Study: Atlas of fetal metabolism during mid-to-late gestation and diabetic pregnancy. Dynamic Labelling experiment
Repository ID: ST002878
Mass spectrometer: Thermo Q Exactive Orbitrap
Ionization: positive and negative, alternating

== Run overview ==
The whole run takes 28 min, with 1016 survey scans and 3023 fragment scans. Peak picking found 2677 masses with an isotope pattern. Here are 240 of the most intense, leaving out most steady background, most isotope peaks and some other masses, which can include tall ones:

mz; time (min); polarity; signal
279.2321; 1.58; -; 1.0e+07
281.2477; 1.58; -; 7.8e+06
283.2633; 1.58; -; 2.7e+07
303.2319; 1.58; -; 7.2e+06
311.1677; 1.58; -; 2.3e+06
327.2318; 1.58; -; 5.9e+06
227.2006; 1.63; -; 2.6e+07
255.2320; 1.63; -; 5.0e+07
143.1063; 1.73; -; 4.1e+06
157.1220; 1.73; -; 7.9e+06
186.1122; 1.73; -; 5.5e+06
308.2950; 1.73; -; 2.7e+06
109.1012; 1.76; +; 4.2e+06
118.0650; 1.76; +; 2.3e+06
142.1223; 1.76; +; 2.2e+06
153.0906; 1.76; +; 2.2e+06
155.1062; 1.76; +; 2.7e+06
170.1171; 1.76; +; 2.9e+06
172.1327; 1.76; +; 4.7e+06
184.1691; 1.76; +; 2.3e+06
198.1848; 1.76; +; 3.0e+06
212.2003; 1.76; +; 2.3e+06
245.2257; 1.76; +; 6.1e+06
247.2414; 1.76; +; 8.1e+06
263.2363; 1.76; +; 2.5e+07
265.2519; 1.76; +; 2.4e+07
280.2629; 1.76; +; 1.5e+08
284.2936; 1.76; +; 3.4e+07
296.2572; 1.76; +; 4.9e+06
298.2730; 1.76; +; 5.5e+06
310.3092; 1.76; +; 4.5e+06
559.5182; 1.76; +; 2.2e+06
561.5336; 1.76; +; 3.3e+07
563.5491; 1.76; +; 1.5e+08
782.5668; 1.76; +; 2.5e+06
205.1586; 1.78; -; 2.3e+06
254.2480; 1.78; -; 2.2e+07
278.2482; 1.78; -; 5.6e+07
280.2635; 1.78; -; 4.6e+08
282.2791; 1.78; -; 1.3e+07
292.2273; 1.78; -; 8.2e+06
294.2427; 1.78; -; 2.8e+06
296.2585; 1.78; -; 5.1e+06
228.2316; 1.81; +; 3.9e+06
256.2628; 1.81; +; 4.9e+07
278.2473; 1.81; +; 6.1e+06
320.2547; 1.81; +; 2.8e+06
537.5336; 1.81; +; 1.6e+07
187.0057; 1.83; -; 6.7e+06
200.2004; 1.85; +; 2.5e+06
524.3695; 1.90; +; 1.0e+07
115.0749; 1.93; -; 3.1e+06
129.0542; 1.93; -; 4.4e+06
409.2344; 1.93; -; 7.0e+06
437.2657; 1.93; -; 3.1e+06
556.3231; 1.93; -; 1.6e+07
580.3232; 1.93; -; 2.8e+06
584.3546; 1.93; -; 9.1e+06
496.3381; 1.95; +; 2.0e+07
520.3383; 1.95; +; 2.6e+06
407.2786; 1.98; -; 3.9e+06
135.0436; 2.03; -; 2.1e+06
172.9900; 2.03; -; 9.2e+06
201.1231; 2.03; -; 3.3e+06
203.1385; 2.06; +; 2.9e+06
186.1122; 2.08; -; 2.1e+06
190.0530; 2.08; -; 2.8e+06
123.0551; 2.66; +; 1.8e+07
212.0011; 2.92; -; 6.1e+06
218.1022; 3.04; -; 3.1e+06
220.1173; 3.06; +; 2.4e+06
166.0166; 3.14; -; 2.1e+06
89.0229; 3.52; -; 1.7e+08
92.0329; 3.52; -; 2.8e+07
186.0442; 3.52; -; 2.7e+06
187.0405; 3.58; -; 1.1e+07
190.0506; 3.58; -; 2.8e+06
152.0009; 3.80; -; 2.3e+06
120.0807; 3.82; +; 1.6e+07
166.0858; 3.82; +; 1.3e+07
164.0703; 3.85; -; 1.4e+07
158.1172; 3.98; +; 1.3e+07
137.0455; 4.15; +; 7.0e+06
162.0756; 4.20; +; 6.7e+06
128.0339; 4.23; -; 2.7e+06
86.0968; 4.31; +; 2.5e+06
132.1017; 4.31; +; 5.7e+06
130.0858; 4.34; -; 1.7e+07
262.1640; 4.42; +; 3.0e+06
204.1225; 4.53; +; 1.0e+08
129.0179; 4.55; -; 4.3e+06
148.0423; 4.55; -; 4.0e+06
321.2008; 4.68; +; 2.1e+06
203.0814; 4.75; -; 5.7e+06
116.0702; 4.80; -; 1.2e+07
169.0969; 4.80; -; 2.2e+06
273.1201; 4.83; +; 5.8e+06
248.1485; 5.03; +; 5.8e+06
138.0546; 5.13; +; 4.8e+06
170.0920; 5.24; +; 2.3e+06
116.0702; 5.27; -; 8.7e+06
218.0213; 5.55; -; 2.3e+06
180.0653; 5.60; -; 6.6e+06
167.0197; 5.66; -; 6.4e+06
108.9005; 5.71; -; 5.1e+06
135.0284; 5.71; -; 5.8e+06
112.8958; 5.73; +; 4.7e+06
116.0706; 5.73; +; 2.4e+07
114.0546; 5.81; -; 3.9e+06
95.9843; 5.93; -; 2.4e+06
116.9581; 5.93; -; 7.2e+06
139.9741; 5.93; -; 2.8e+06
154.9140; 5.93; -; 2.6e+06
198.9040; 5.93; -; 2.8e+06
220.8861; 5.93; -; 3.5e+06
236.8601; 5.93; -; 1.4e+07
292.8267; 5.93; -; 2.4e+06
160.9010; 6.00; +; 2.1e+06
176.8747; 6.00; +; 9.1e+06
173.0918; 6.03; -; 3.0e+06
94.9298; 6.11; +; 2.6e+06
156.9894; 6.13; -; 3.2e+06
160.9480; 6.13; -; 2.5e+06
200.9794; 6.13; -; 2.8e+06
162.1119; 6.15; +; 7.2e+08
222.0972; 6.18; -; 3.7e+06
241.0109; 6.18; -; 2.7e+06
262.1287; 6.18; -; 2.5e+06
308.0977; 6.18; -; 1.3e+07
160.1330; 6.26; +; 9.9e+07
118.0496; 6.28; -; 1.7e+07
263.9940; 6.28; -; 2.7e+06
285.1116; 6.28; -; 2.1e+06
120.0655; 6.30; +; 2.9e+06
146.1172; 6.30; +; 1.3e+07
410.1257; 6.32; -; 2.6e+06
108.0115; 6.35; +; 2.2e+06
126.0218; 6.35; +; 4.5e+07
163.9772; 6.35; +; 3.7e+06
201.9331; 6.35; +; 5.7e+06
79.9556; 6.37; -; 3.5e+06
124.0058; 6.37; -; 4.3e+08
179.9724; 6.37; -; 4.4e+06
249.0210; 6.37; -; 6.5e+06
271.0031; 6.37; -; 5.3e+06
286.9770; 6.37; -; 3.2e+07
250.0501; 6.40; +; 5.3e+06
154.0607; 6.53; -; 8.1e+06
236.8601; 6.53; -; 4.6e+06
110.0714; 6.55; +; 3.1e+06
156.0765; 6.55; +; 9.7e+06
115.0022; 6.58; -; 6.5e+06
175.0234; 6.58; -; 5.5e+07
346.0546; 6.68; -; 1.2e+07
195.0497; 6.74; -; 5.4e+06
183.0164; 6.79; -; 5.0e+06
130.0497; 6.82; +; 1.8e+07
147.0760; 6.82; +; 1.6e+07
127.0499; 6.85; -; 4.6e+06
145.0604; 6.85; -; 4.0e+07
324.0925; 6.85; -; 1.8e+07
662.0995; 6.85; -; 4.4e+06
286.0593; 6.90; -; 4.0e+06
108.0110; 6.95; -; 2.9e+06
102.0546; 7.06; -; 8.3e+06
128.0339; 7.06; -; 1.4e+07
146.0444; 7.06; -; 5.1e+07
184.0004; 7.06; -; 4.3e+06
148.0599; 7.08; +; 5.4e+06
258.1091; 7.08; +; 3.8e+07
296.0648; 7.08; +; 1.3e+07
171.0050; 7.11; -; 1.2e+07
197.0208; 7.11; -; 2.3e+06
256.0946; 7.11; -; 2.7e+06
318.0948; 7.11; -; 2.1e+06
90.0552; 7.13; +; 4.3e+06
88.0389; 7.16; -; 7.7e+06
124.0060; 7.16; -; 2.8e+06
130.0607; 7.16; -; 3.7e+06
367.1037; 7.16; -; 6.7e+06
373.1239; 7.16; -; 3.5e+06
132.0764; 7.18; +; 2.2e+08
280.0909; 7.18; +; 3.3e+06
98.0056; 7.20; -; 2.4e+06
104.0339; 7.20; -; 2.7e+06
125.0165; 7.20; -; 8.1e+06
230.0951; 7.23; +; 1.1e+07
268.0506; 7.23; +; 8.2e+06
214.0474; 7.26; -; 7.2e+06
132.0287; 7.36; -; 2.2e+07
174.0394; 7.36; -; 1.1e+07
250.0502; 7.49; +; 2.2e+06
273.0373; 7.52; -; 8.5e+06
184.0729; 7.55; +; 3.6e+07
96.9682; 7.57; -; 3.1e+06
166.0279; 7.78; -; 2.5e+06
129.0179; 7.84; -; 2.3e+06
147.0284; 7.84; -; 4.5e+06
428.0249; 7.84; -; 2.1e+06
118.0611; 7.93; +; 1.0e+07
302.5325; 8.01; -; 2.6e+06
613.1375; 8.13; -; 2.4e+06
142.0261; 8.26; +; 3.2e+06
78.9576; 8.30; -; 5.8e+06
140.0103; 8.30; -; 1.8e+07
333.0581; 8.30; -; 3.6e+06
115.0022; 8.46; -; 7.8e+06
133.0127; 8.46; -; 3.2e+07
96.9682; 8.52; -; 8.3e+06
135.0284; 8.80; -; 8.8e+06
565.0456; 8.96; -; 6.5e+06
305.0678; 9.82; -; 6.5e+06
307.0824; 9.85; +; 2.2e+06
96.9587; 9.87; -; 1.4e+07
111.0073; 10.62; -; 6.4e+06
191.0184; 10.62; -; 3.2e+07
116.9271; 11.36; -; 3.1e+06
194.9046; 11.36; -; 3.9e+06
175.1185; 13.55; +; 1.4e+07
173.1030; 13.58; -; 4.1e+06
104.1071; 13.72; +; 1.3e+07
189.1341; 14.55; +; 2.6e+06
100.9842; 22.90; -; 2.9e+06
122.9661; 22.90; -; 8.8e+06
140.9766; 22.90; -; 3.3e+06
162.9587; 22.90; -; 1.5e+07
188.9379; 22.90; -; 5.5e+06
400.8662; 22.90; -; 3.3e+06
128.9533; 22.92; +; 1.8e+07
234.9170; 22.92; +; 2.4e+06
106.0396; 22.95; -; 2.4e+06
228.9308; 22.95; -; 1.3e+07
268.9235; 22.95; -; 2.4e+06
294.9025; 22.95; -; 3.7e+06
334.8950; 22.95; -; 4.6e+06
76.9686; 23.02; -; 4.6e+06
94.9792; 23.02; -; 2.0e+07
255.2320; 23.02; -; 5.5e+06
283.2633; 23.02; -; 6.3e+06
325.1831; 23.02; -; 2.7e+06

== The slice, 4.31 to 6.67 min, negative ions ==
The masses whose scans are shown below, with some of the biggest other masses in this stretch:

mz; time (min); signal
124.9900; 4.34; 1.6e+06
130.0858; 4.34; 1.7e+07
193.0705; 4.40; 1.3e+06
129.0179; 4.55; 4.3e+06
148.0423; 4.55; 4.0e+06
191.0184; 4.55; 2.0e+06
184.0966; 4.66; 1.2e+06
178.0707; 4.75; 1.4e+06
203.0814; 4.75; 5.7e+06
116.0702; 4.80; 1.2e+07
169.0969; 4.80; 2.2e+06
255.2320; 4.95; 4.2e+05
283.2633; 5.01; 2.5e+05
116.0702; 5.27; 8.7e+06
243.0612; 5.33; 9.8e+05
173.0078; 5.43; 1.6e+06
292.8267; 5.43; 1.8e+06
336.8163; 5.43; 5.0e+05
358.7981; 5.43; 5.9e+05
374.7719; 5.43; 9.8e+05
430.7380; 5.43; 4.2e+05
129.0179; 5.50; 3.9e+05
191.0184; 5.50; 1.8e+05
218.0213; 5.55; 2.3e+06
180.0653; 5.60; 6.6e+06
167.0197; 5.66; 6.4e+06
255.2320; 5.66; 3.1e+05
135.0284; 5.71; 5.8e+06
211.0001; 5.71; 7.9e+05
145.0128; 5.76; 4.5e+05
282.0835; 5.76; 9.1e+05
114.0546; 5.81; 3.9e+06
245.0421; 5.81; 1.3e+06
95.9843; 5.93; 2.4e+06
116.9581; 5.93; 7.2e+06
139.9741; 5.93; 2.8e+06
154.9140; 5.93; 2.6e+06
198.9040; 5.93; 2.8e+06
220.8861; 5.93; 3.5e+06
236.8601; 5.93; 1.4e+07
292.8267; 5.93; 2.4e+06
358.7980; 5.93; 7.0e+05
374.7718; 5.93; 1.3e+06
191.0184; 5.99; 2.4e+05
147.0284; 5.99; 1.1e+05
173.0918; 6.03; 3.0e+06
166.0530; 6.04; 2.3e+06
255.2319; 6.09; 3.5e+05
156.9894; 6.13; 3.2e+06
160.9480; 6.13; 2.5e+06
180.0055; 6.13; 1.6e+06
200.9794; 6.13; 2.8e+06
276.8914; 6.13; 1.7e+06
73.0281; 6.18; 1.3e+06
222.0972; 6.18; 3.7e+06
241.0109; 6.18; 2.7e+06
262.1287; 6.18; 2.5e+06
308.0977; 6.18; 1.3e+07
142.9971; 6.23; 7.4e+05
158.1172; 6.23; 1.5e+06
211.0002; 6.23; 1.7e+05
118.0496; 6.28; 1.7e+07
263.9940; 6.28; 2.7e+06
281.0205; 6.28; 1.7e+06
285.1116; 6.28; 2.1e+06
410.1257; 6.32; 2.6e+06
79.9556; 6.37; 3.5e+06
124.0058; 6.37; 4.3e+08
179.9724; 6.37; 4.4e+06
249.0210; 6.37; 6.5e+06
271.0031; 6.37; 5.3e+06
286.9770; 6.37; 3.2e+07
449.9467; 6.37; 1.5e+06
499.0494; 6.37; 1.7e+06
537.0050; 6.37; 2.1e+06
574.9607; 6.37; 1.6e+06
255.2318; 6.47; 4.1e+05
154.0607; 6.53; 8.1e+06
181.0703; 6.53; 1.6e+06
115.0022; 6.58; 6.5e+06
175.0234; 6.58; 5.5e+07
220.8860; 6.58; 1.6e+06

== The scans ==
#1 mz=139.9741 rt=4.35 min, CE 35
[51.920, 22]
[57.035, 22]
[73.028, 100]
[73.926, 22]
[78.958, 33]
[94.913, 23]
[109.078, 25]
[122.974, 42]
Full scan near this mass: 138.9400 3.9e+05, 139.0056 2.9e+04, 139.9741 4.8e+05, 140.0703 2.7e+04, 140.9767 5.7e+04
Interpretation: No confident match or formula.

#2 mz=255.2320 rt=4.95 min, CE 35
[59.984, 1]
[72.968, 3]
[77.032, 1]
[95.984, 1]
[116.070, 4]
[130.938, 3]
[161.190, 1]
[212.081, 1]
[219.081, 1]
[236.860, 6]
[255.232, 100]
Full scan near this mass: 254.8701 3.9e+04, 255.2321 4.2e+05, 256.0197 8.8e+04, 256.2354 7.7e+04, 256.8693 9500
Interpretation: Ion formula probably C16H31O2-.

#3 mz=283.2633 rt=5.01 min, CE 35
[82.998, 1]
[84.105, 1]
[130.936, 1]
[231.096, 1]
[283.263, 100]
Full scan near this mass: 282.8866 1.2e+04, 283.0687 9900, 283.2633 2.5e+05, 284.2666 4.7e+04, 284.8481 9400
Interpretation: Ion formula C18H35O2-; adduct and structure open.

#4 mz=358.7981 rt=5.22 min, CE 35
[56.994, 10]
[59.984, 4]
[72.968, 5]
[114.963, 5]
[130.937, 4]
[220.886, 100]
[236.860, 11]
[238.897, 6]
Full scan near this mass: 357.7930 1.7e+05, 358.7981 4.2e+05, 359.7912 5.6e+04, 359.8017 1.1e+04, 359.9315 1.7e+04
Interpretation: Reads as inorganic or metal-containing ion.

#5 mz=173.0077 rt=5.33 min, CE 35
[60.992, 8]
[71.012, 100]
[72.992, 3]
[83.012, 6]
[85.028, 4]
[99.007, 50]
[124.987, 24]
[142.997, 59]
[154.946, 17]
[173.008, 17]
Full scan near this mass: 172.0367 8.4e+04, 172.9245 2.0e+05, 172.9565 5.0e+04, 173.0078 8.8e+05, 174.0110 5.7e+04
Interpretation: Mass differences fit CH2O to 142.997, C2H2O3 to 99.007. Ion formula C6H5O6-; adduct and structure open. This scan alone may not settle the call. Much of the strong signal is not assigned to this ion.

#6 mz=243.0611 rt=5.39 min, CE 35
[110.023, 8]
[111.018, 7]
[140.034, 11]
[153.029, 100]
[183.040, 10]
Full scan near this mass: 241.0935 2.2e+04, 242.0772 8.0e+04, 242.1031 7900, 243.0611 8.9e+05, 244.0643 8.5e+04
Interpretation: Best structure, with high confidence: Pseudouridine, O=c1[nH]cc(C2OC(CO)C(O)C2O)c(=O)[nH]1 (C9H12N2O6, [M-H]-).

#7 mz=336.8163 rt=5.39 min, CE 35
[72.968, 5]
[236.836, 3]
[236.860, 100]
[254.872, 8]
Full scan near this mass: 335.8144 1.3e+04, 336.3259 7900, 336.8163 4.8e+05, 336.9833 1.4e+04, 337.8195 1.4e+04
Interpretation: Reads as inorganic or metal-containing ion.

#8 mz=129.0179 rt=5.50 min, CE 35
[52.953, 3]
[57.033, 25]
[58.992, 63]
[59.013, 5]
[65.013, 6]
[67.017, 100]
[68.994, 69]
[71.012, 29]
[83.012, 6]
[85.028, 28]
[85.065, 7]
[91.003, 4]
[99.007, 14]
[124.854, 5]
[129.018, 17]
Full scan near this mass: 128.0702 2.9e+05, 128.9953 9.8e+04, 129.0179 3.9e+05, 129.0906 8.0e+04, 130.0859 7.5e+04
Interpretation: Mass differences fit CH2O to 99.007, CO2 to 85.028.

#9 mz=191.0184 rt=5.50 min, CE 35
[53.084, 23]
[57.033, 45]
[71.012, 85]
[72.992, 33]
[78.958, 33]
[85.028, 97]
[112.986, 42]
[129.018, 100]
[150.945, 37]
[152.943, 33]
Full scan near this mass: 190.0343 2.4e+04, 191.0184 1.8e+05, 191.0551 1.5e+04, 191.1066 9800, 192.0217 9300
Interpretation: Ion formula probably C6H7O7-.

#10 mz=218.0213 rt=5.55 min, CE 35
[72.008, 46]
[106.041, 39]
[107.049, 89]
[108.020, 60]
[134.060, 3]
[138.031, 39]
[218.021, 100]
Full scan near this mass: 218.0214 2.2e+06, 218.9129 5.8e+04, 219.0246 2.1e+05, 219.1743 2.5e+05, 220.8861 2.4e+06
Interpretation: By mass alone: 138.031 C5H4N3O2-, 108.020 C4H2N3O-.

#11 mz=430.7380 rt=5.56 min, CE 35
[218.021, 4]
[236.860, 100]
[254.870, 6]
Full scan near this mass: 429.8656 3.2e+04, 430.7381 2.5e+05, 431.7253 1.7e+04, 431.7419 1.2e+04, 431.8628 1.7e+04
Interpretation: Reads as inorganic or metal-containing ion.

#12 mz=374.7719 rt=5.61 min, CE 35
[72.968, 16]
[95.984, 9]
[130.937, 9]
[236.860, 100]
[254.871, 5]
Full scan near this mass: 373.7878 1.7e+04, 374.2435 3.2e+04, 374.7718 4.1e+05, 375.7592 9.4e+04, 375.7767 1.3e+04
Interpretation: Reads as inorganic or metal-containing ion.

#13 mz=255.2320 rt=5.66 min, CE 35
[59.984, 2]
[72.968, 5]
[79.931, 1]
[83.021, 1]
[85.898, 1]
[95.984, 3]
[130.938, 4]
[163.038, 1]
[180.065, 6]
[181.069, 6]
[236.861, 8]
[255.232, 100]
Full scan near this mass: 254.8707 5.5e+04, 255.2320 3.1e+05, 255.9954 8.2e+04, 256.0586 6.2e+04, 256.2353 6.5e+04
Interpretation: Likely formula C16H32O2 ([M-H]-, ion C16H31O2-).

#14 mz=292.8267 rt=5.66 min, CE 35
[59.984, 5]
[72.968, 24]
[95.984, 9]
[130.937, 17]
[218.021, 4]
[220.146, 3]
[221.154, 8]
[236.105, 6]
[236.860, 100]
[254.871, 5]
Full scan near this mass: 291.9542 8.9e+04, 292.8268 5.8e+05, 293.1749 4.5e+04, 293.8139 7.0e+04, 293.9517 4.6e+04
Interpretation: Reads as inorganic or metal-containing ion.

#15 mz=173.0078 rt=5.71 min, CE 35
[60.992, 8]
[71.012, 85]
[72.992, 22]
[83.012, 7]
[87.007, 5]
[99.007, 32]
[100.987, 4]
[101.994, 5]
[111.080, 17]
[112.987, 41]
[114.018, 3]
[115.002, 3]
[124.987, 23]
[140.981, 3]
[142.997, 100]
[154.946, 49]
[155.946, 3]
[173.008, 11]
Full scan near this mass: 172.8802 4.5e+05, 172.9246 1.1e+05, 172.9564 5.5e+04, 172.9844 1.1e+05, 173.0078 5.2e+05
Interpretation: Mass differences fit CH2O to 142.997, C2H4O2 to 112.987, C2H2O3 to 99.007. Ion formula probably C6H5O6-. This scan alone may not settle the call. The spectrum may be mixed.

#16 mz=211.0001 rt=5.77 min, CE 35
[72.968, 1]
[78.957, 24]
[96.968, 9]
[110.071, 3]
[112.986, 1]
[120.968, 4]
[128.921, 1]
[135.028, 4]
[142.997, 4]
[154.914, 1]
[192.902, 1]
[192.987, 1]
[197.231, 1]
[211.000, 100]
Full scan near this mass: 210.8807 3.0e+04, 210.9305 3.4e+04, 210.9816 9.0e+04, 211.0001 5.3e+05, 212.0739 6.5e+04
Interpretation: Mass differences fit C5H8O4 to 78.957. Ion formula probably C5H8O7P-. This scan alone may not settle the call.

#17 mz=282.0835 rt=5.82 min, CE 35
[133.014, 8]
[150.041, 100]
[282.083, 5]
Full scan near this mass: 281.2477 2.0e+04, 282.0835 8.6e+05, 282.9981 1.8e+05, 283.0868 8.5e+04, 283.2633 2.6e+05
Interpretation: Assigned product ions: 150.041 C4H8NO5-, 133.014 C4H5O5-. [M-H]- of C10H13N5O5; best candidate, uncertain: Guanosine, Nc1nc2c(ncn2C2OC(CO)C(O)C2O)c(=O)[nH]1. Likely class: Purine nucleosides.
Structure candidates for C10H13N5O5 [M-H]-, most likely first: Guanosine, Nc1nc2c(ncn2C2OC(CO)C(O)C2O)c(=O)[nH]1: 0.65; Crotonoside, Nc1nc(O)nc2c1ncn2C1OC(CO)C(O)C1O: 0.06; none of these: 0.29

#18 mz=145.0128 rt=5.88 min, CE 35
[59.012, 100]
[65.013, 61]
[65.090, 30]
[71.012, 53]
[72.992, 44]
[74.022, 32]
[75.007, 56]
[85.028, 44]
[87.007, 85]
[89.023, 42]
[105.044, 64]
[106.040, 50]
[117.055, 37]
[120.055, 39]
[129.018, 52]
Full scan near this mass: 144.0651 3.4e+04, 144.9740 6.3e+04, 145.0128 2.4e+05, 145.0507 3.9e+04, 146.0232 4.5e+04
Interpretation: Mass differences fit C2H2O3 to 71.012, C3H2O3 to 59.012. Ion formula probably C5H5O5-. This scan alone may not settle the call. Much of the strong signal is not assigned to this ion.

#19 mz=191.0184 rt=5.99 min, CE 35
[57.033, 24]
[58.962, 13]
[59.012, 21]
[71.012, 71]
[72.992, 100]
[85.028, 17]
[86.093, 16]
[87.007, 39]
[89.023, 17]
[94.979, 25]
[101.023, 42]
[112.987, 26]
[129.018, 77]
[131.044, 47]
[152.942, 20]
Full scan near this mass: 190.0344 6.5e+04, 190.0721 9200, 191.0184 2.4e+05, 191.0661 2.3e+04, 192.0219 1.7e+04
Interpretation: Ion formula C6H7O7-; adduct and structure open. This scan alone may not settle the call. Much of the strong signal is not assigned to this ion.

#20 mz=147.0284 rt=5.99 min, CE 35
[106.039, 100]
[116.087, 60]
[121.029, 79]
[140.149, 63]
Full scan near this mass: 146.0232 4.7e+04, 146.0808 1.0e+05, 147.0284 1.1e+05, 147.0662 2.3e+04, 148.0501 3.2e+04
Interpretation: Ion formula probably C5H7O5-. This scan alone may not settle the call. Much of the strong signal is not assigned to this ion.

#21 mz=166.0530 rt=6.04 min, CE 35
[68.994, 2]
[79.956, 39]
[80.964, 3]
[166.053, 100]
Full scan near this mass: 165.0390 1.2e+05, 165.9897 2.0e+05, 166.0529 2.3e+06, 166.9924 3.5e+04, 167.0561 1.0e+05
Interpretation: Reads as inorganic or metal-containing ion. This scan alone may not settle the call.

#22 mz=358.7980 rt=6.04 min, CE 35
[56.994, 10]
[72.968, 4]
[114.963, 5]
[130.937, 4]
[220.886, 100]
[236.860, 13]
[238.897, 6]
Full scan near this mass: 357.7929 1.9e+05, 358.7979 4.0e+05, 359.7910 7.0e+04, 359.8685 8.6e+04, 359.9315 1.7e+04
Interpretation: Reads as inorganic or metal-containing ion.

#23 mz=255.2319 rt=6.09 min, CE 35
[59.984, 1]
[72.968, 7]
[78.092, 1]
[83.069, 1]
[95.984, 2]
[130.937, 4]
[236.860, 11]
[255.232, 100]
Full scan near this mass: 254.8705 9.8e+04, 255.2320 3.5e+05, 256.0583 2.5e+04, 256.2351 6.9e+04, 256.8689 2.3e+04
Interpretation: Ion formula probably C16H31O2-.

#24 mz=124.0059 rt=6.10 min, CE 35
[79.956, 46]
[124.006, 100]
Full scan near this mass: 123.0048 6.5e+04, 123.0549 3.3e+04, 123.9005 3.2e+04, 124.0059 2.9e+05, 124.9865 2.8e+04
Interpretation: Reads as inorganic or metal-containing ion.

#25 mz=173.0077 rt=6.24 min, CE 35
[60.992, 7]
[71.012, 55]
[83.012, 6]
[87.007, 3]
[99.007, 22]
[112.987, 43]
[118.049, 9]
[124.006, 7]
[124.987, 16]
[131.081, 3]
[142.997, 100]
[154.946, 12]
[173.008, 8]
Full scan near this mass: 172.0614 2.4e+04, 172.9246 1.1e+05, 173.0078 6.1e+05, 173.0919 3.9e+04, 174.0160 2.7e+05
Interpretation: Mass differences fit CH2O to 142.997, C2H4O2 to 112.987, C2H2O3 to 99.007. Ion formula C6H5O6-; adduct and structure open. This scan alone may not settle the call.

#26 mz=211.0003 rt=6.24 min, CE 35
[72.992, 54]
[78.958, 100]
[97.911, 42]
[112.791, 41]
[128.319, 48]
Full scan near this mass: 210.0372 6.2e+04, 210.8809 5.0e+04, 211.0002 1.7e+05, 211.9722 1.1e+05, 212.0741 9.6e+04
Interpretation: Ion formula C5H8O7P-; adduct and structure open. This scan alone may not settle the call. Much of the strong signal is not assigned to this ion.

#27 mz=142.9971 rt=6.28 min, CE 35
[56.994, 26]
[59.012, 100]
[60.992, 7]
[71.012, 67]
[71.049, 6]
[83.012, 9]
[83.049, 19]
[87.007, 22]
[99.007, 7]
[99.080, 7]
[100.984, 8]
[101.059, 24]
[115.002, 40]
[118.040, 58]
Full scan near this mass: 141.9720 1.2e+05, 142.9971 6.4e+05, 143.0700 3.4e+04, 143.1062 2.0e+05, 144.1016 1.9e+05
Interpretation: Mass differences fit CO to 115.002. Ion formula C5H3O5-; adduct and structure open. This scan alone may not settle the call.

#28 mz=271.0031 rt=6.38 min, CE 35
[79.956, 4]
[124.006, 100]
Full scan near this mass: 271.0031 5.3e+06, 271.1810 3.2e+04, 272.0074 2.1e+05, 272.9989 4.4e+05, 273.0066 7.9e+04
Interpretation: Ion formula probably C4H12N2NaO6S2-. This ion alone may not settle the call. Much of the strong signal is not assigned to this ion.

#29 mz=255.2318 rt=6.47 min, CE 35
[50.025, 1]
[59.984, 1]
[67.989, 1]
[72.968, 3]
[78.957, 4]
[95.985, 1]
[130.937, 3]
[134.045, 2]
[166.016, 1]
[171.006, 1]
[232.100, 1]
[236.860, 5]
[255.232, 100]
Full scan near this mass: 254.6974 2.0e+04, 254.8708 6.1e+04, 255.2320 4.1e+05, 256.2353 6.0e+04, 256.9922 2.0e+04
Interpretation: Ion formula probably C16H31O2-.

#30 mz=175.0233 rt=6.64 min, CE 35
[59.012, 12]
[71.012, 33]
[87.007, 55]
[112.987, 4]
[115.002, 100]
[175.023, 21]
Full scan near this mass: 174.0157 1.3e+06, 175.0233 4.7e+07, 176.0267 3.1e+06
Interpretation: Mass differences fit C2H4O2 to 115.002. Ion formula probably C6H7O6-. The call may need more than this one scan. Much of the strong signal is not assigned to this ion.

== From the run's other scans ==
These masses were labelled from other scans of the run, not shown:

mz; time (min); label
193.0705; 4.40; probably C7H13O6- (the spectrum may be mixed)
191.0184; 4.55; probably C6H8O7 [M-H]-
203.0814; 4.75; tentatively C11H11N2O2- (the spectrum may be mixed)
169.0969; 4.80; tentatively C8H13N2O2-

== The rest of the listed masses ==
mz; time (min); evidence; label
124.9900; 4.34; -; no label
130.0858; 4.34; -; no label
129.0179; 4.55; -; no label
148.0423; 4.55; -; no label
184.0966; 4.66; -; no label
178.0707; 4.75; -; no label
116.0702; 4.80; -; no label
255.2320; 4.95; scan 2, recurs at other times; tentatively C16H31O2- (perhaps background, or a peak's tail)
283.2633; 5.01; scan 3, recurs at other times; probably C18H35O2- (perhaps background, or a peak's tail)
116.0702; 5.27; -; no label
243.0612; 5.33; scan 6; likely Pseudouridine, C9H12N2O6 [M-H]-
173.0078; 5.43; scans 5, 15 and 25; probably C6H5O6- (the spectrum may be mixed)
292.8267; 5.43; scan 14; probably an inorganic or metal-containing ion
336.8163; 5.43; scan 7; probably an inorganic or metal-containing ion
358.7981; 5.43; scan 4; probably an inorganic or metal-containing ion
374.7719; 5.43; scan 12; probably an inorganic or metal-containing ion
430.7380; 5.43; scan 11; probably an inorganic or metal-containing ion
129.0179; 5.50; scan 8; no label
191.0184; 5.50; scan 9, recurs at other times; tentatively C6H7O7- (perhaps background, or a peak's tail)
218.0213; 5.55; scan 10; no label
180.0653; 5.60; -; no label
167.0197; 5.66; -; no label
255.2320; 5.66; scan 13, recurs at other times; probably C16H32O2 [M-H]- (perhaps background, or a peak's tail)
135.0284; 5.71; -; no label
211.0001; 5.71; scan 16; tentatively C5H8O7P-
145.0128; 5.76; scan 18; tentatively C5H5O5- (the spectrum may be mixed)
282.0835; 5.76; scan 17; tentatively Guanosine, C10H13N5O5 [M-H]-
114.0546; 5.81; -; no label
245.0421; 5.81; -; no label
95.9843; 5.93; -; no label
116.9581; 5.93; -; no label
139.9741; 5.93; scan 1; no label
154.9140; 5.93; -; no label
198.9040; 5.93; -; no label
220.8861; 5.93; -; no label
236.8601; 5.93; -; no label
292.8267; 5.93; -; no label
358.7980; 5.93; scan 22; probably an inorganic or metal-containing ion
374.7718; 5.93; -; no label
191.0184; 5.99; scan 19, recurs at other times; probably C6H7O7- (the spectrum may be mixed) (perhaps background, or a peak's tail)
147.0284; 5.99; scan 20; tentatively C5H7O5- (the spectrum may be mixed)
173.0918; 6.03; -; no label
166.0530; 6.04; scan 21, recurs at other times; probably an inorganic or metal-containing ion (perhaps background, or a peak's tail)
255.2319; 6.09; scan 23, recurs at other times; tentatively C16H31O2- (perhaps background, or a peak's tail)
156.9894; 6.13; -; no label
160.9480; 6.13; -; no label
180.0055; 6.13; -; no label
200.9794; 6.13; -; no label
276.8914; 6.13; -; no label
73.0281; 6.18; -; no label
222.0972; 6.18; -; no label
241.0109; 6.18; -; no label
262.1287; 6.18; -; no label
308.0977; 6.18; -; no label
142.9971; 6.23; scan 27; probably C5H3O5-
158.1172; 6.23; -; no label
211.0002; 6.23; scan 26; probably C5H8O7P- (the spectrum may be mixed)
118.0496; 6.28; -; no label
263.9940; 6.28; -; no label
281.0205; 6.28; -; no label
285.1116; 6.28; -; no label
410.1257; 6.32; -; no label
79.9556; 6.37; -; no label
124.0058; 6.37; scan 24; probably an inorganic or metal-containing ion
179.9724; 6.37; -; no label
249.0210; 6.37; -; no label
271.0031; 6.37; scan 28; tentatively C4H12N2NaO6S2- (the spectrum may be mixed)
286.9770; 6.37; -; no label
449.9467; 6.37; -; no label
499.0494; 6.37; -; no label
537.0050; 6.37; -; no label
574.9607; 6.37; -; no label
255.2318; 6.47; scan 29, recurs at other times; tentatively C16H31O2- (perhaps background, or a peak's tail)
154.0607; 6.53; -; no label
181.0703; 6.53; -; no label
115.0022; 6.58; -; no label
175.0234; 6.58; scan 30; tentatively C6H7O6- (the spectrum may be mixed)
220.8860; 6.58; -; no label